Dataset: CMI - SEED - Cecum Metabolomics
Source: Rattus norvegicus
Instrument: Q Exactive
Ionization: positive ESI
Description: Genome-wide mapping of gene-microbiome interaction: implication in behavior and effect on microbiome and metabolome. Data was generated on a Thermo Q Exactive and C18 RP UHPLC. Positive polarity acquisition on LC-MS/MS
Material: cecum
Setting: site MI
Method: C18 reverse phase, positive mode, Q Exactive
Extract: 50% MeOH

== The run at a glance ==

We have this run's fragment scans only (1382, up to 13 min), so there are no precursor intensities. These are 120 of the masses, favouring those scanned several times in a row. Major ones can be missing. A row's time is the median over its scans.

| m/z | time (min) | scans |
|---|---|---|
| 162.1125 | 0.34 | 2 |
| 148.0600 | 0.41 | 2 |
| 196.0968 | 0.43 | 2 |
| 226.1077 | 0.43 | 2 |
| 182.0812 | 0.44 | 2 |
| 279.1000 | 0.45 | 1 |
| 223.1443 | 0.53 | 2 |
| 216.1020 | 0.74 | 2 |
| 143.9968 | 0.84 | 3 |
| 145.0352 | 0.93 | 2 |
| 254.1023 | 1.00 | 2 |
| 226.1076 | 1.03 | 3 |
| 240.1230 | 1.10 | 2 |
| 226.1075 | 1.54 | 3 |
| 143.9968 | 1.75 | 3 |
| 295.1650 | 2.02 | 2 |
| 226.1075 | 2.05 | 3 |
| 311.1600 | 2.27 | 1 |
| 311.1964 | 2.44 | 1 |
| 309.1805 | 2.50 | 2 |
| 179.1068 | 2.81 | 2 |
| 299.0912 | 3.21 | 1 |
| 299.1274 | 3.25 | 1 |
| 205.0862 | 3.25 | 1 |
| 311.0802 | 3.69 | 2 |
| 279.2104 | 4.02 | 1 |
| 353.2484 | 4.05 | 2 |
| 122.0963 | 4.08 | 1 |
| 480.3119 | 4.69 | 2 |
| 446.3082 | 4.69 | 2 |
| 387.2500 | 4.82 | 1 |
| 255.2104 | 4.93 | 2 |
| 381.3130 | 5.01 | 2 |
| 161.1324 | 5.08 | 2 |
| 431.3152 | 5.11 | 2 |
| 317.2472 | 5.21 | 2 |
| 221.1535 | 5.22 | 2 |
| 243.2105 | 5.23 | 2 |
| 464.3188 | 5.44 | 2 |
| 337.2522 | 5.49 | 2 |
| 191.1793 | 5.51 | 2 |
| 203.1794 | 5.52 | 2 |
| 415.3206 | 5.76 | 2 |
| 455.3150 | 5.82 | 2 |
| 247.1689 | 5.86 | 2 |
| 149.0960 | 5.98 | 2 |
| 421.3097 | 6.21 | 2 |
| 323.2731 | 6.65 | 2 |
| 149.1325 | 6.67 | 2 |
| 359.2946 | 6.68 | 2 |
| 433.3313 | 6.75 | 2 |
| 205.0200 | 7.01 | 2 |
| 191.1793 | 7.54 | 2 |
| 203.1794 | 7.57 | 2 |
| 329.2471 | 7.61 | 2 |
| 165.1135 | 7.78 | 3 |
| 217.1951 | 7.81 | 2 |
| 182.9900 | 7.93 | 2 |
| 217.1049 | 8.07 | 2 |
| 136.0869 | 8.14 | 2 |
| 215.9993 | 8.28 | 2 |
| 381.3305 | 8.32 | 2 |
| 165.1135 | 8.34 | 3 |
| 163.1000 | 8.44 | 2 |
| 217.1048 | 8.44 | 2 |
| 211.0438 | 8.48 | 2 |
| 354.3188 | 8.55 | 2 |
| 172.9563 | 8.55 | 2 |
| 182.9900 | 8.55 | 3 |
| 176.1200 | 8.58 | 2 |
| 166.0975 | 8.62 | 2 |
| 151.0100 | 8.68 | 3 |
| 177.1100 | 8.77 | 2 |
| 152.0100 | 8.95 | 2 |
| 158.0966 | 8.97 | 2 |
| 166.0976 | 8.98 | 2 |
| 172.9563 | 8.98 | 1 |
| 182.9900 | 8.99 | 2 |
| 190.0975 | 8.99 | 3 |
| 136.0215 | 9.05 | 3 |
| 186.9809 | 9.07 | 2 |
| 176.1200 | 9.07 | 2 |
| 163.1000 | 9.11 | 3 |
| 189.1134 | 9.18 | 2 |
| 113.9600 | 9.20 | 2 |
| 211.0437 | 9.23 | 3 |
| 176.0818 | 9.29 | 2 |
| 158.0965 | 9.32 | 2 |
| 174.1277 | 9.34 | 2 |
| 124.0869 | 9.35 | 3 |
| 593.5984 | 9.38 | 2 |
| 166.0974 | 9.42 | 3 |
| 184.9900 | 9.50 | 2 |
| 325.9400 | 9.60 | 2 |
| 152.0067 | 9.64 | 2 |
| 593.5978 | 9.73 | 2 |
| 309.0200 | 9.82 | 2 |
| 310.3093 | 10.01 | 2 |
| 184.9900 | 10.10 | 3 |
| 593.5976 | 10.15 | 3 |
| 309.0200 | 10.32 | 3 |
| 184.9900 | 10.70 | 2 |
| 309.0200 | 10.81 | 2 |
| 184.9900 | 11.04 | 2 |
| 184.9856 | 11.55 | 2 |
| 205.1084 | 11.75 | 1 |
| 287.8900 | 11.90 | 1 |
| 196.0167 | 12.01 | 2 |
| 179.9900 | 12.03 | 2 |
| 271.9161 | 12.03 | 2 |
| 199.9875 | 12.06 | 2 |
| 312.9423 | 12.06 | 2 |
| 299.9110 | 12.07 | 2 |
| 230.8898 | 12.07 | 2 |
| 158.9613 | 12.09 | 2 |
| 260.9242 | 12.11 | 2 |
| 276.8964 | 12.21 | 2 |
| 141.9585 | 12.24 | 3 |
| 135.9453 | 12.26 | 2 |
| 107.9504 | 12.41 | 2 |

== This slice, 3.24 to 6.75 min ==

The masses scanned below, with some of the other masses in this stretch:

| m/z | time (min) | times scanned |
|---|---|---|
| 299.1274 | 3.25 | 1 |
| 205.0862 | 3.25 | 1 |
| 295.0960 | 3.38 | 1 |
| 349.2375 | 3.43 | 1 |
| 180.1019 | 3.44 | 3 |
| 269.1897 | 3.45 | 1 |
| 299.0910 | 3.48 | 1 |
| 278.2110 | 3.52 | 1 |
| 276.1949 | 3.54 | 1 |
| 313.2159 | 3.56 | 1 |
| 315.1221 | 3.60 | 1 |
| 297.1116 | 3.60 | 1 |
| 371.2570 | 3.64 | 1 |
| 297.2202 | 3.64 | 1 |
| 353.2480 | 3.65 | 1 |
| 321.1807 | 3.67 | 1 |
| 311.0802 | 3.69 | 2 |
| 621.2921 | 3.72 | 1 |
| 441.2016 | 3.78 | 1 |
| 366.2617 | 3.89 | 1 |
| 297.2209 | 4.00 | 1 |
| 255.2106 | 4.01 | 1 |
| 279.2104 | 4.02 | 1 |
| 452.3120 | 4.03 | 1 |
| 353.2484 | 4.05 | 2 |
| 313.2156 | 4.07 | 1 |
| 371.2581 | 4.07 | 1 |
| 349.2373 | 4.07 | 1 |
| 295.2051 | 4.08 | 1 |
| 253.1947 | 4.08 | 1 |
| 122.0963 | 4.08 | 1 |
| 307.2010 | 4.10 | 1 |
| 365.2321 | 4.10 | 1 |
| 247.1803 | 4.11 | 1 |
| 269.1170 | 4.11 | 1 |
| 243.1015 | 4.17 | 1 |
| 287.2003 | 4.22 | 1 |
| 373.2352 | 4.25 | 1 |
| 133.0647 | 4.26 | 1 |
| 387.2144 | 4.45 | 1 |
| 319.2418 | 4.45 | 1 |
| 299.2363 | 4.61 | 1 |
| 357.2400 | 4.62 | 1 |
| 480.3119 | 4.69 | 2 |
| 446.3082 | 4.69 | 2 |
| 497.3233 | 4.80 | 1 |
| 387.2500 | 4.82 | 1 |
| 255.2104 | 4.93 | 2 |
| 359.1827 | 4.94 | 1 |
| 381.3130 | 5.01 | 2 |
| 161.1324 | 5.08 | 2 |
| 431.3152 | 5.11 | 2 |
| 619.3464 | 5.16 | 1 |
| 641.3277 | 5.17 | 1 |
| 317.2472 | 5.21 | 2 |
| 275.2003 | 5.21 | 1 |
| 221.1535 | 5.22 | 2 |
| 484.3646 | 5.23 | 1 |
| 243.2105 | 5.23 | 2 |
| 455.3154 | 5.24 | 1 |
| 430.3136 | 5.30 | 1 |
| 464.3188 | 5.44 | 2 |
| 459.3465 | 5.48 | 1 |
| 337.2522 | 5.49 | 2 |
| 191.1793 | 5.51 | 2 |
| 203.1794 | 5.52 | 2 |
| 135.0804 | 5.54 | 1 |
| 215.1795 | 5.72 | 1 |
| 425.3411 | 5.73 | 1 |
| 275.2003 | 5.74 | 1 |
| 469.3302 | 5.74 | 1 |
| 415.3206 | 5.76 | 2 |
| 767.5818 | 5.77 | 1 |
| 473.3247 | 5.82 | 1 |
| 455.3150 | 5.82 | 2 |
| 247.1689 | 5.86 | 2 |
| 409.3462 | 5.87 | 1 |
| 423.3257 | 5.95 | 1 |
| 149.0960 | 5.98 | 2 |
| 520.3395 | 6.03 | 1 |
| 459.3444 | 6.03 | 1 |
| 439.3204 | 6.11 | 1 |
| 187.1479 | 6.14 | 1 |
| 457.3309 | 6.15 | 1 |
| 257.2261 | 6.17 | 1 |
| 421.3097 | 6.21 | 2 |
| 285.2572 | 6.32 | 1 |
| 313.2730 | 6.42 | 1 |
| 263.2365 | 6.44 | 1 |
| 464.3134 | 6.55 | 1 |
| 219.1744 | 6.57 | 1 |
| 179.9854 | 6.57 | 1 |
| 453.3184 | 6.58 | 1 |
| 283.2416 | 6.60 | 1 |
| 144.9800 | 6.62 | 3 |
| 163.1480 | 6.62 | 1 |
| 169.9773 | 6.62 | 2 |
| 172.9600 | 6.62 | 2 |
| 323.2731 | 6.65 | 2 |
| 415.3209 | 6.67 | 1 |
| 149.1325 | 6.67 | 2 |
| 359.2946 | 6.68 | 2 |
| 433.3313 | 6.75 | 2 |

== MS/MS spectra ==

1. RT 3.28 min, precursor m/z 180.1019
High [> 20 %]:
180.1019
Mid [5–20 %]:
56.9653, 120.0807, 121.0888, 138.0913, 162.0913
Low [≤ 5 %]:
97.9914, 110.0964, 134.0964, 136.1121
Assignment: Composition C10H14NO2+; not identified further.
Assigned peaks:
- 180.1019: C10H14NO2+ (precursor)
- 162.0913: C10H12NO+
- 138.0913: C8H12NO+
- 136.1121: C9H14N+
- 134.0964: C9H12N+
- 121.0888: C8H11N+•
- 120.0807: C8H10N+
- 110.0964: C7H12N+

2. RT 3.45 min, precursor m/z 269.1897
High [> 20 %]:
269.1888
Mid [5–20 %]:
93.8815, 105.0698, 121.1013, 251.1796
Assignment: Composition C19H25O+; not identified further.
Assigned peaks:
- 269.1888: C19H25O+ (precursor)
- 251.1796: C19H23+
- 121.1013: C9H13+
- 105.0698: C8H9+
Chance of each structure:
- 6-Dehydrotestosterone, CC12CCC(=O)C=C1C=CC1C2CCC2(C)C(O)CCC12 as [M+H-H2O]+, p=25%
- C=C1C2CCC(C(=O)CCc3ccccc3)(C2)C1(C)C as [M+H]+, p=5%
- something else, p=70%

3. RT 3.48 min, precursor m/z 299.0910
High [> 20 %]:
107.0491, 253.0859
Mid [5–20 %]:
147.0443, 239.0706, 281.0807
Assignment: Composition C17H15O5+; not identified further.
Assigned peaks:
- 281.0807: C17H13O4+
- 253.0859: C16H13O3+
- 239.0706: C15H11O3+
- 147.0443: C9H7O2+
- 107.0491: C7H7O+

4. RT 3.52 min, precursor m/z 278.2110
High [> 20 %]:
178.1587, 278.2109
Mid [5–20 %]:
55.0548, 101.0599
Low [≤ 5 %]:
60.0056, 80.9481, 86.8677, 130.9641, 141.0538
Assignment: Composition C17H28NO2+; not identified further.
Assigned peaks:
- 278.2109: C17H28NO2+ (precursor)
- 178.1587: C12H20N+
- 101.0599: C5H9O2+
- 55.0548: C4H7+

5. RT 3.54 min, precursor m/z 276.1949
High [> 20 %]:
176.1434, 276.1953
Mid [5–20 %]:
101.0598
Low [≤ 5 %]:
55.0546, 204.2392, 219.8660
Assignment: Composition C17H26NO2+; not identified further.
Assigned peaks:
- 276.1953: C17H26NO2+ (precursor)
- 176.1434: C12H18N+
- 101.0598: C5H9O2+
- 55.0546: C4H7+

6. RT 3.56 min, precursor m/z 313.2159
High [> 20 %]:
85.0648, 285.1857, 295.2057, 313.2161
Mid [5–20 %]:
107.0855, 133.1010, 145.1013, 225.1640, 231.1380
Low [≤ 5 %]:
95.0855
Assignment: Composition C21H29O2+; not identified further.
Assigned peaks:
- 313.2161: C21H29O2+ (precursor)
- 295.2057: C21H27O+
- 285.1857: C19H25O2+
- 231.1380: C15H19O2+
- 225.1640: C17H21+
- 145.1013: C11H13+
- 133.1010: C10H13+
- 107.0855: C8H11+
- 95.0855: C7H11+
- 85.0648: C5H9O+

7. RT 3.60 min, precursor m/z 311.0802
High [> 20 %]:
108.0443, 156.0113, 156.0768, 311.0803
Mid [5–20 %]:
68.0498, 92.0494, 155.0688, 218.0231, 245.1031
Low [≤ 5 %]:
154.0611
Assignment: Putatively Sulfadimethoxine (C12H14N4O4S, [M+H]+): COc1cc(NS(=O)(=O)c2ccc(N)cc2)nc(OC)n1 Ambiguous: Sulfadoxine (COc1ncnc(NS(=O)(=O)c2ccc(N)cc2)c1OC) fits too.
Assigned peaks:
- 311.0803: C12H15N4O4S+ (precursor)
- 245.1031: C12H13N4O2+
- 218.0231: C6H8N3O4S+
- 156.0768: C6H10N3O2+
- 156.0113: C6H6NO2S+
- 154.0611: C6H8N3O2+
- 108.0443: C6H6NO+
- 92.0494: C6H6N+

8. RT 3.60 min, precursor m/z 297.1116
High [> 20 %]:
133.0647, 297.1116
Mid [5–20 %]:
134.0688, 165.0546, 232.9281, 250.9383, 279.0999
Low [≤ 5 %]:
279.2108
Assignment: Composition C18H17O4+; not identified further.
Assigned peaks:
- 297.1116: C18H17O4+ (precursor)
- 165.0546: C9H9O3+
- 133.0647: C9H9O+

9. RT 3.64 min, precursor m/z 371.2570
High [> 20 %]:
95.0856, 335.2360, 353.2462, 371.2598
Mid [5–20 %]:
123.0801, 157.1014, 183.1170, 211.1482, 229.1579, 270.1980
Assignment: Composition C24H35O3+; not identified further. Likely class: Steroids and steroid derivatives.
Assigned peaks:
- 371.2598: C24H35O3+ (precursor)
- 353.2462: C24H33O2+
- 335.2360: C24H31O+
- 229.1579: C16H21O+
- 211.1482: C16H19+
- 183.1170: C14H15+
- 157.1014: C12H13+
- 123.0801: C8H11O+
- 95.0856: C7H11+

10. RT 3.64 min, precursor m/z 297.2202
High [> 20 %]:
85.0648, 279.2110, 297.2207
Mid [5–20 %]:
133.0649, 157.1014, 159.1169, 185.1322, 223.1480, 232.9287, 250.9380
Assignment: Composition C21H29O+; not identified further.
Assigned peaks:
- 297.2207: C21H29O+ (precursor)
- 279.2110: C21H27+
- 223.1480: C17H19+
- 185.1322: C14H17+
- 159.1169: C12H15+
- 157.1014: C12H13+
- 133.0649: C9H9O+
- 85.0648: C5H9O+

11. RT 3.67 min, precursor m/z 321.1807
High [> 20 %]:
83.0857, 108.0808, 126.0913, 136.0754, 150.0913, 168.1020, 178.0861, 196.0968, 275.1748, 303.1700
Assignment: Ion C17H25N2O4+, likely [M+H]+ of C17H24N2O4; structure open.
Assigned peaks:
- 303.1700: C17H23N2O3+
- 275.1748: C16H23N2O2+
- 196.0968: C10H14NO3+
- 178.0861: C10H12NO2+
- 168.1020: C9H14NO2+
- 150.0913: C9H12NO+
- 136.0754: C8H10NO+
- 126.0913: C7H12NO+
- 108.0808: C7H10N+
- 83.0857: C6H11+

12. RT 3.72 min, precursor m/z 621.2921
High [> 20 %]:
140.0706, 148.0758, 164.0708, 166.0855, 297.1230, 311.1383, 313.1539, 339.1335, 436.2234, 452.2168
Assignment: Ion C33H41N4O8+, likely [M+H]+ of C33H40N4O8; structure open. Likely class: Tetrapyrroles and derivatives.
Assigned peaks:
- 452.2168: C25H30N3O5+
- 436.2234: C25H30N3O4+
- 339.1335: C19H19N2O4+
- 313.1539: C18H21N2O3+
- 311.1383: C18H19N2O3+
- 297.1230: C17H17N2O3+
- 166.0855: C9H12NO2+
- 164.0708: C9H10NO2+
- 148.0758: C9H10NO+
- 140.0706: C7H10NO2+

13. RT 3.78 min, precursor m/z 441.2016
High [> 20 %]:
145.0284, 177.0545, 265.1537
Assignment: Best structure, with high confidence: Diferuloyl putrescine, COc1cc(C=CC(=O)NCCCCNC(=O)C=Cc2ccc(O)c(OC)c2)ccc1O (C24H28N2O6, [M+H]+).
Assigned peaks:
- 265.1537: C14H21N2O3+ (*NCCCCNC(=O)C=Cc1ccc(O)c(OC)c1)
- 177.0545: C10H9O3+ feruloyl acylium
- 145.0284: C9H5O2+
Chance of each structure for C24H28N2O6 [M+H]+:
- Diferuloyl putrescine, COc1cc(C=CC(=O)NCCCCNC(=O)C=Cc2ccc(O)c(OC)c2)ccc1O, p=94%
- something else, p=6%

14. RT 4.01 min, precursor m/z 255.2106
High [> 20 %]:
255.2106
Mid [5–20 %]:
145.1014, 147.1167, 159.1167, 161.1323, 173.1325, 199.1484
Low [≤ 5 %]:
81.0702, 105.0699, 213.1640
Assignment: Composition C19H27+; not identified further. Likely class: Steroids and steroid derivatives.
Assigned peaks:
- 255.2106: C19H27+ (precursor)
- 213.1640: C16H21+
- 199.1484: C15H19+
- 173.1325: C13H17+
- 161.1323: C12H17+
- 159.1167: C12H15+
- 147.1167: C11H15+
- 145.1014: C11H13+
- 105.0699: C8H9+
- 81.0702: C6H9+

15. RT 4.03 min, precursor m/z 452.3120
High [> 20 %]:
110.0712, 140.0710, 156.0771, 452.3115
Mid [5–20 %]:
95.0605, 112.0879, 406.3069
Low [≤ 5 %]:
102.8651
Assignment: Ion C24H42N3O5+, likely [M+H]+ of C24H41N3O5; structure open.
Assigned peaks:
- 452.3115: C24H42N3O5+ (precursor)
- 406.3069: C23H40N3O3+
- 156.0771: C6H10N3O2+
- 140.0710: C7H10NO2+
- 110.0712: C5H8N3+
- 95.0605: C5H7N2+
Chance of each structure for C24H41N3O5 [M+H]+:
- O=C(O)CCCCCCCCCCCCCCCCC(=O)NC(Cc1cnc[nH]1)C(=O)O (in silico), p=22%
- something else, p=78%

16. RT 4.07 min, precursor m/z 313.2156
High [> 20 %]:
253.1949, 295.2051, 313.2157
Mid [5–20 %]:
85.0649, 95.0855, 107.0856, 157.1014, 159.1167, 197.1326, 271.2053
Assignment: Composition C21H29O2+; not identified further.
Assigned peaks:
- 313.2157: C21H29O2+ (precursor)
- 295.2051: C21H27O+
- 271.2053: C19H27O+
- 253.1949: C19H25+
- 197.1326: C15H17+
- 159.1167: C12H15+
- 157.1014: C12H13+
- 107.0856: C8H11+
- 95.0855: C7H11+
- 85.0649: C5H9O+

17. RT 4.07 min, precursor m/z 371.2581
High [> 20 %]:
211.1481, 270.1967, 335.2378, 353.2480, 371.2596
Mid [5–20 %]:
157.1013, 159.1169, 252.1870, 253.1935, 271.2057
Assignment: Composition C24H35O3+; not identified further.
Assigned peaks:
- 371.2596: C24H35O3+ (precursor)
- 353.2480: C24H33O2+
- 335.2378: C24H31O+
- 271.2057: C19H27O+
- 270.1967: C19H26O+•
- 252.1870: C19H24+•
- 211.1481: C16H19+
- 159.1169: C12H15+
- 157.1013: C12H13+

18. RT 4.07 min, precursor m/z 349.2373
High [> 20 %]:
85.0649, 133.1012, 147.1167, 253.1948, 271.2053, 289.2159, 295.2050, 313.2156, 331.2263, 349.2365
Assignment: Ion C21H33O4+, likely [M+H]+ of C21H32O4; structure open.
Assigned peaks:
- 349.2365: C21H33O4+ (precursor)
- 331.2263: C21H31O3+
- 313.2156: C21H29O2+
- 295.2050: C21H27O+
- 289.2159: C19H29O2+
- 271.2053: C19H27O+
- 253.1948: C19H25+
- 147.1167: C11H15+
- 133.1012: C10H13+
- 85.0649: C5H9O+
Chance of each structure for C21H32O4 [M+H]+:
- CC(=O)C1(O)CCC2C3CCC4CC(O)CCC4(C)C3C(=O)CC21C, p=35%
- CC(=O)C1CCC2C3CCC4CC(O)C(O)CC4(C)C3C(=O)CC12C, p=9%
- Alfadolone, CC12CC(=O)C3C(CCC4CC(O)CCC43C)C1CCC2C(=O)CO, p=8%
- CC(=O)C1CCC2C3CCC4CC(=O)C(O)(O)CC4(C)C3CCC12C, p=4%
- CC(=O)C1CCC2C3CCC4CC5(O)CCC4(C)C3(O5)C(O)CC12C, p=3%
- something else, p=41%

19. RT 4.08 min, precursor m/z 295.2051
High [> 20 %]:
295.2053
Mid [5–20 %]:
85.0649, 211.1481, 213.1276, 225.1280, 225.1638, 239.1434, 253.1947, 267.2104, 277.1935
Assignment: Composition C21H27O+; not identified further.
Assigned peaks:
- 295.2053: C21H27O+ (precursor)
- 267.2104: C20H27+
- 253.1947: C19H25+
- 239.1434: C17H19O+
- 225.1638: C17H21+
- 225.1280: C16H17O+
- 213.1276: C15H17O+
- 211.1481: C16H19+
- 85.0649: C5H9O+

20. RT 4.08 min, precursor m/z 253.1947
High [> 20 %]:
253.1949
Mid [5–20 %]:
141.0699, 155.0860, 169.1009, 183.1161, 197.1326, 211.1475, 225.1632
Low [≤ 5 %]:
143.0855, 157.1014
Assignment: Composition C19H25+; not identified further.
Assigned peaks:
- 253.1949: C19H25+ (precursor)
- 225.1632: C17H21+
- 211.1475: C16H19+
- 197.1326: C15H17+
- 183.1161: C14H15+
- 169.1009: C13H13+
- 157.1014: C12H13+
- 155.0860: C12H11+
- 143.0855: C11H11+
- 141.0699: C11H9+

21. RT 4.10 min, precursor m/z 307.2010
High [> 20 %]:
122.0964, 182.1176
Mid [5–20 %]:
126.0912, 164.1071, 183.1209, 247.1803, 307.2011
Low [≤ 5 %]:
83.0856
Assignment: Ion formula probably C17H27N2O3+.
Assigned peaks:
- 307.2011: C17H27N2O3+ (precursor)
- 247.1803: C15H23N2O+
- 182.1176: C10H16NO2+
- 164.1071: C10H14NO+
- 126.0912: C7H12NO+
- 122.0964: C8H12N+
- 83.0856: C6H11+

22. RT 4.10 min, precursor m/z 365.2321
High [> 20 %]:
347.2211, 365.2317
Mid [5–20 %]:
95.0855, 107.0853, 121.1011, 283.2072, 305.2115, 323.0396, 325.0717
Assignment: Composition C21H33O5+; not identified further.
Assigned peaks:
- 365.2317: C21H33O5+ (precursor)
- 347.2211: C21H31O4+
- 305.2115: C19H29O3+
- 121.1011: C9H13+
- 107.0853: C8H11+
- 95.0855: C7H11+
Chance of each structure for C21H32O5 [M+H]+:
- CCC(C)C(=O)C1C(=O)C(CC=C(C)C)C(O)(C(=O)CCC(C)C)C1=O, p=5%
- CC12CCC(O)CC1CC(=O)OC1C2CCC2(C)C1CCC21OCCO1, p=4%
- dimethyl 2-(1-adamantyl)-5-methyloxepane-3,3-dicarboxylate, COC(=O)C1(C(=O)OC)CC(C)CCOC1C12CC3CC(CC(C3)C1)C2, p=4%
- something else, p=87%

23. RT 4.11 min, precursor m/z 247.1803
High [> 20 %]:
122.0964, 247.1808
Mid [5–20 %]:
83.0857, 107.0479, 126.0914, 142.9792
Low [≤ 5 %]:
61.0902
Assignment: Composition C15H23N2O+; not identified further.
Assigned peaks:
- 247.1808: C15H23N2O+ (precursor)
- 126.0914: C7H12NO+
- 122.0964: C8H12N+
- 83.0857: C6H11+

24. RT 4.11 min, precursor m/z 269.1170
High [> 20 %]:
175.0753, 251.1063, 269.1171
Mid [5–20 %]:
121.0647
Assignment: Composition C17H17O3+; not identified further.
Assigned peaks:
- 269.1171: C17H17O3+ (precursor)
- 251.1063: C17H15O2+
- 175.0753: C11H11O2+
- 121.0647: C8H9O+

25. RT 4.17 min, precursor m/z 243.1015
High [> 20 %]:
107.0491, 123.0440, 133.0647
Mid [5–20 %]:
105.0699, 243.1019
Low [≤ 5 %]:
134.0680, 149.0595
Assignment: Putatively Equol (C15H14O3, [M+H]+): Oc1ccc(C2COc3cc(O)ccc3C2)cc1. Belongs to Phenylpropanoids and polyketides / Isoflavonoids.
Assigned peaks:
- 243.1019: C15H15O3+ (precursor)
- 149.0595: C9H9O2+ (*C1COc2cc(O)ccc2C1)
- 133.0647: C9H9O+
- 123.0440: C7H7O2+
- 107.0491: C7H7O+ hydroxybenzyl
- 105.0699: C8H9+

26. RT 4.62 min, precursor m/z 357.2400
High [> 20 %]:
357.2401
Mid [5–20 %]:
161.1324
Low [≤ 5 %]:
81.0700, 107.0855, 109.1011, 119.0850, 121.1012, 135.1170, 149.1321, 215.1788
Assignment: Composition C21H34NaO3+; not identified further. Another ion of the same compound would help confirm this.
Assigned peaks:
- 357.2401: C21H34NaO3+ (precursor)
- 215.1788: C16H23+
- 161.1324: C12H17+
- 149.1321: C11H17+
- 135.1170: C10H15+
- 121.1012: C9H13+
- 119.0850: C9H11+
- 109.1011: C8H13+
- 107.0855: C8H11+
- 81.0700: C6H9+

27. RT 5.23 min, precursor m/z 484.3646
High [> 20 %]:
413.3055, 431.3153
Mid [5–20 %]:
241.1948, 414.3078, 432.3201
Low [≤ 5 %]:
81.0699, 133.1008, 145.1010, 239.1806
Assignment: Ion C27H50NO6+, likely [M+NH4]+ of C27H46O6; structure open.
Assigned peaks:
- 431.3153: C27H43O4+
- 413.3055: C27H41O3+
- 241.1948: C18H25+
- 145.1010: C11H13+
- 133.1008: C10H13+
- 81.0699: C6H9+
Chance of each structure for C27H46O6 [M+NH4]+:
- CC(CCC(O)C(C)C(=O)O)C1CCC2C3C(O)CC4CC(O)CCC4(C)C3CC(O)C12C, p=24%
- CC(CCCC(CO)C(=O)O)C1CCC2C3C(O)CC4CC(O)CCC4(C)C3CC(O)C12C, p=13%
- CC(CC(O)CC(C)C1CCC2C3C(O)CC4CC(O)CCC4(C)C3CC(O)C12C)C(=O)O, p=4%
- CC(CCCC(C)C1CCC2C3C(O)CC4CC(O)C(O)CC4(C)C3CC(O)C12C)C(=O)O, p=3%
- something else, p=56%

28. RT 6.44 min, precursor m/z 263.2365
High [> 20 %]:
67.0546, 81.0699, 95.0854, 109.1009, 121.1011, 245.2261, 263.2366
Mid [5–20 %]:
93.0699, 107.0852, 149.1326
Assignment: Composition C18H31O+; not identified further. Likely class: Fatty Acyls.
Assigned peaks:
- 263.2366: C18H31O+ (precursor)
- 245.2261: C18H29+
- 149.1326: C11H17+
- 121.1011: C9H13+
- 109.1009: C8H13+
- 107.0852: C8H11+
- 95.0854: C7H11+
- 93.0699: C7H9+
- 81.0699: C6H9+
- 67.0546: C5H7+

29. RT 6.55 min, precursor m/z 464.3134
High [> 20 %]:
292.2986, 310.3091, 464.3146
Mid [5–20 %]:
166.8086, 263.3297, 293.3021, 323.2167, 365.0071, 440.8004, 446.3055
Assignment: Composition C23H47NO6P+; not identified further. This scan alone may not settle the call.

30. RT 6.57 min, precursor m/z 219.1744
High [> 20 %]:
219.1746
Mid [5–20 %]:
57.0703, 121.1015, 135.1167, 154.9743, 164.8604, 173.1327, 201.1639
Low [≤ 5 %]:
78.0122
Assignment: Ion C15H23O+, likely [M+H]+ of C15H22O; structure open.
Assigned peaks:
- 219.1746: C15H23O+ (precursor)
- 201.1639: C15H21+
- 173.1327: C13H17+
- 135.1167: C10H15+
- 121.1015: C9H13+
- 57.0703: C4H9+
Chance of each structure:
- Turmerone, CC(C)=CC(=O)CC(C)C1=CCC(C)=CC1 as [M+H]+, p=42%
- CC(=C=CO)CC=C1C(C)=CCCC1(C)C as [M+H]+, p=3%
- Vellerdiol, CC1C=C(CO)C(CO)=CC2CC(C)(C)CC12 as [M+H-H2O]+, p=3%
- something else, p=52%

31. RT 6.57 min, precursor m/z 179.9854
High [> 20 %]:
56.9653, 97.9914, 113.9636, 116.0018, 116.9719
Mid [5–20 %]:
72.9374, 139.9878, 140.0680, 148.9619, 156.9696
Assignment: Reads as inorganic or metal-containing ion.

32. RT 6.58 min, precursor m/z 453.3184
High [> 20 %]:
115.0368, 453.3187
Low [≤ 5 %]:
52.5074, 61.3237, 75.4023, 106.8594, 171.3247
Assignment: Ion C24H46NaO6+, likely [M+Na]+ of C24H46O6; structure open. This scan alone may not settle the call.
Assigned peaks:
- 453.3187: C24H46NaO6+ (precursor)
- 115.0368: C3H8NaO3+

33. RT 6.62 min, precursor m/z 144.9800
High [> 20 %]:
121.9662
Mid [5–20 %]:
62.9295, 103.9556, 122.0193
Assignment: Reads as inorganic or metal-containing ion.

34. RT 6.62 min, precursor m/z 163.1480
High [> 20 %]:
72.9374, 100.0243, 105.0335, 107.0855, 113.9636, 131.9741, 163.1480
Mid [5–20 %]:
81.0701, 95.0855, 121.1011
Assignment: Ion formula probably C12H19+.

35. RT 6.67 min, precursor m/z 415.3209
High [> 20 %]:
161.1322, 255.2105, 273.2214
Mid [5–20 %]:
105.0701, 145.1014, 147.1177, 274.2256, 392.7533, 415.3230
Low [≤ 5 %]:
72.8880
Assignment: Ion C27H43O3+, likely [M+H]+ of C27H42O3; structure open.
Assigned peaks:
- 415.3230: C27H43O3+ (precursor)
- 273.2214: C19H29O+
- 255.2105: C19H27+
- 161.1322: C12H17+
- 147.1177: C11H15+
- 145.1014: C11H13+
- 105.0701: C8H9+
Chance of each structure for C27H42O3 [M+H]+:
- CC1COC23OC4CC5C6CCC7CC(O)CCC7(C)C6CCC5(C)C4C2(C)C3C1, p=8%
- CC1C=CC2(OC1)OC1CC3C4CCC5CC(O)CCC5(C)C4CCC3(C)C1C2C (in silico), p=7%
- something else, p=85%

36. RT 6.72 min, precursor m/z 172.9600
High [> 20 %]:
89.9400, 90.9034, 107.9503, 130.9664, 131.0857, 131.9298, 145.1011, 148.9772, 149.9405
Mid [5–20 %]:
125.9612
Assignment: Reads as inorganic or metal-containing ion.

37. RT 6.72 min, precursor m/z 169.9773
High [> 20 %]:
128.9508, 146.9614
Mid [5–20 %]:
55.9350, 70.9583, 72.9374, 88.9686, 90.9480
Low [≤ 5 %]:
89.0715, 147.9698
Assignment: Reads as inorganic or metal-containing ion.

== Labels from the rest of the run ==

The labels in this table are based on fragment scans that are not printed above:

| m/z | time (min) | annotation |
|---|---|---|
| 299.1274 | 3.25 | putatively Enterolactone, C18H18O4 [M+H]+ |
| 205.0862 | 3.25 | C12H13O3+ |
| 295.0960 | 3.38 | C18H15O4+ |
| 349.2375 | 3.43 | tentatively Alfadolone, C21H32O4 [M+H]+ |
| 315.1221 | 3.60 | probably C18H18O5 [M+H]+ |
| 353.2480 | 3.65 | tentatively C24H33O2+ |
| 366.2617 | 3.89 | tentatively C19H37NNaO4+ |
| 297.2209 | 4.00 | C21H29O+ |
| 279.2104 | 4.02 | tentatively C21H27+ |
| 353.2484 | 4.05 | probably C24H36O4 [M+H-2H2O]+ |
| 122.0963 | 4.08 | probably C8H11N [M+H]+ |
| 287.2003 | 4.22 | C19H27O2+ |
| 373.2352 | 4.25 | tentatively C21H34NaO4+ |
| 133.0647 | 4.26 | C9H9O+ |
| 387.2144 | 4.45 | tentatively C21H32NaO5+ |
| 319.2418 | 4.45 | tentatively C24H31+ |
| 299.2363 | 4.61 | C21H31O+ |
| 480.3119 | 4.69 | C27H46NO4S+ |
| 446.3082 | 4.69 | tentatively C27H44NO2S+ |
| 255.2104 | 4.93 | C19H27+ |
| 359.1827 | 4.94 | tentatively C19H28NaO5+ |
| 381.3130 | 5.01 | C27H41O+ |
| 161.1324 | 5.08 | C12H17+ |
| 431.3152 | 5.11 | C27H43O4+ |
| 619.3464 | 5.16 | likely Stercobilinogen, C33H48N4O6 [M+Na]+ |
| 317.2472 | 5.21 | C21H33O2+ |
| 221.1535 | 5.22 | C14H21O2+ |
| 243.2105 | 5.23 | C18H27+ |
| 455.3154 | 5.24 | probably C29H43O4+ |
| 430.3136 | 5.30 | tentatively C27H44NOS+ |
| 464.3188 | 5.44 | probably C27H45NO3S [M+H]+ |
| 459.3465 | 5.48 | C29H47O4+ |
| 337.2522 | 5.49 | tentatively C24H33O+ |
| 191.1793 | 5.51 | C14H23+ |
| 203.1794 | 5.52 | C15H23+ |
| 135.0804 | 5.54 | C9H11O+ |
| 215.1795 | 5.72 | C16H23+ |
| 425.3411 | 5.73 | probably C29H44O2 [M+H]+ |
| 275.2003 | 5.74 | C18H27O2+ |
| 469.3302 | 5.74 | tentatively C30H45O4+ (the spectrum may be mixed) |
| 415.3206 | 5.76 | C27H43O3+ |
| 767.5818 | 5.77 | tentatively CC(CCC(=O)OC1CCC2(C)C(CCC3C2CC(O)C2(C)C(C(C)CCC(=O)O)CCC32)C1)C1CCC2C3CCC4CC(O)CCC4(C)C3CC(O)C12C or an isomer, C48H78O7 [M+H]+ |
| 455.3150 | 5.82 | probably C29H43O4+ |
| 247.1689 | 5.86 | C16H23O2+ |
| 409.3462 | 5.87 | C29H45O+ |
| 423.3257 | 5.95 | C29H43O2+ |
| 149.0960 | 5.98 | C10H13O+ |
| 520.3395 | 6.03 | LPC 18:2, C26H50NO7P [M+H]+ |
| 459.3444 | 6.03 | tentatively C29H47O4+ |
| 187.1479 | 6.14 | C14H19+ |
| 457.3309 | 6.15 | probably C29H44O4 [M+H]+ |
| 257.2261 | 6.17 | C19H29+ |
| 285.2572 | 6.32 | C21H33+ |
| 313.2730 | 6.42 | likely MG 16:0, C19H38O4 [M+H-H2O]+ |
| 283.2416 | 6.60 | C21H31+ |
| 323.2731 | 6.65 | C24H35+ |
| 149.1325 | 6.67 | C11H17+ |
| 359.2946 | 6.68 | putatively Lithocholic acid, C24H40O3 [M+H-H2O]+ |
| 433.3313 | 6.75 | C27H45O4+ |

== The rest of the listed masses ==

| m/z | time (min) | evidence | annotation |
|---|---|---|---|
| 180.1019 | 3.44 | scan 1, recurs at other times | C10H14NO2+ (perhaps background, or a peak's tail) |
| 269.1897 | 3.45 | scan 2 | C19H25O+ |
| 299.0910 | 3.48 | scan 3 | C17H15O5+ |
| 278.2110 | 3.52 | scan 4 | C17H28NO2+ |
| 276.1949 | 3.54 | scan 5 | C17H26NO2+ |
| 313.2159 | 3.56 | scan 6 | C21H29O2+ |
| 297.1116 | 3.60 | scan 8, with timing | probably [M+H-H2O]+ of the molecule that gives 315.1221 (C18H18O5) |
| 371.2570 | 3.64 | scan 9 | C24H35O3+ |
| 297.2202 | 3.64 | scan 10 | C21H29O+ |
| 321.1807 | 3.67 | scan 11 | probably C17H24N2O4 [M+H]+ |
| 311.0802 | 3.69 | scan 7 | putatively Sulfadimethoxine or an isomer, C12H14N4O4S [M+H]+, often an added standard |
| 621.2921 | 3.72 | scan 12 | probably C33H40N4O8 [M+H]+ |
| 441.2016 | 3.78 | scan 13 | Diferuloyl putrescine, C24H28N2O6 [M+H]+ |
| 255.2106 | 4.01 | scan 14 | C19H27+ |
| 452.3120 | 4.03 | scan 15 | probably C24H41N3O5 [M+H]+ |
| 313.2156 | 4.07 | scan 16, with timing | probably [M+H-2H2O]+ of the molecule that gives 349.2373 (C21H32O4) |
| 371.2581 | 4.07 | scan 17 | C24H35O3+ |
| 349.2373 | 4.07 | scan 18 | probably C21H32O4 [M+H]+ |
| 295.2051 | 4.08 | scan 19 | C21H27O+ |
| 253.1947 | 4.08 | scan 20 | C19H25+ |
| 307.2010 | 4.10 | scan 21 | tentatively C17H27N2O3+ |
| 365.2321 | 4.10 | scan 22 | C21H33O5+ |
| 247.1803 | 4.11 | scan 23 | C15H23N2O+ |
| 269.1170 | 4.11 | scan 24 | C17H17O3+ |
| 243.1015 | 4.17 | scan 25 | putatively Equol, C15H14O3 [M+H]+ |
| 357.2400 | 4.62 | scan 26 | probably C21H34NaO3+ |
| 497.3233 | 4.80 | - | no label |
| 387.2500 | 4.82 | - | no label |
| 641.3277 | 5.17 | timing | probably [M+2Na-H]+ of the molecule that gives 619.3464 (likely Stercobilinogen) |
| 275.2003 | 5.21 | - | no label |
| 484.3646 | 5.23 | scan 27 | probably C27H46O6 [M+NH4]+ |
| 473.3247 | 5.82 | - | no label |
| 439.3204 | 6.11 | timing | probably [M+H-H2O]+ of the molecule that gives 457.3309 (C29H44O4) |
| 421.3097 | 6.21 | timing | probably [M+H-2H2O]+ of the molecule that gives 457.3309 (C29H44O4) |
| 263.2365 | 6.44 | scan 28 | C18H31O+ |
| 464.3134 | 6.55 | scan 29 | probably C23H47NO6P+ |
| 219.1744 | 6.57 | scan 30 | probably C15H22O [M+H]+ |
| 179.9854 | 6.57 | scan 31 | probably an inorganic or metal-containing ion |
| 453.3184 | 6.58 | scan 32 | probably C24H46O6 [M+Na]+ |
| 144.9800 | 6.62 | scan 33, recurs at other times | probably an inorganic or metal-containing ion (perhaps background, or a peak's tail) |
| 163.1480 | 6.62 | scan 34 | tentatively C12H19+ |
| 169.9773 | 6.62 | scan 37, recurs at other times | probably an inorganic or metal-containing ion (perhaps background, or a peak's tail) |
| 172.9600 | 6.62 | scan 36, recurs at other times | probably an inorganic or metal-containing ion (perhaps background, or a peak's tail) |
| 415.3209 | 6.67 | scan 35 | probably C27H42O3 [M+H]+ |

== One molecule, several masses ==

- At 3.60 min, 2 masses probably come from one molecule, C18H18O5: 315.1221 [M+H]+ and 297.1116 [M+H-H2O]+.
- At 4.07 min, 2 masses probably come from one molecule, C21H32O4: 349.2373 [M+H]+ and 313.2156 [M+H-2H2O]+.
- At 5.16 min, 2 masses probably come from one molecule, likely Stercobilinogen (C33H48N4O6): 619.3464 [M+Na]+ and 641.3277 [M+2Na-H]+.
- At 6.15 min, 3 masses probably come from one molecule, C29H44O4: 457.3309 [M+H]+, 439.3204 [M+H-H2O]+ and 421.3097 [M+H-2H2O]+.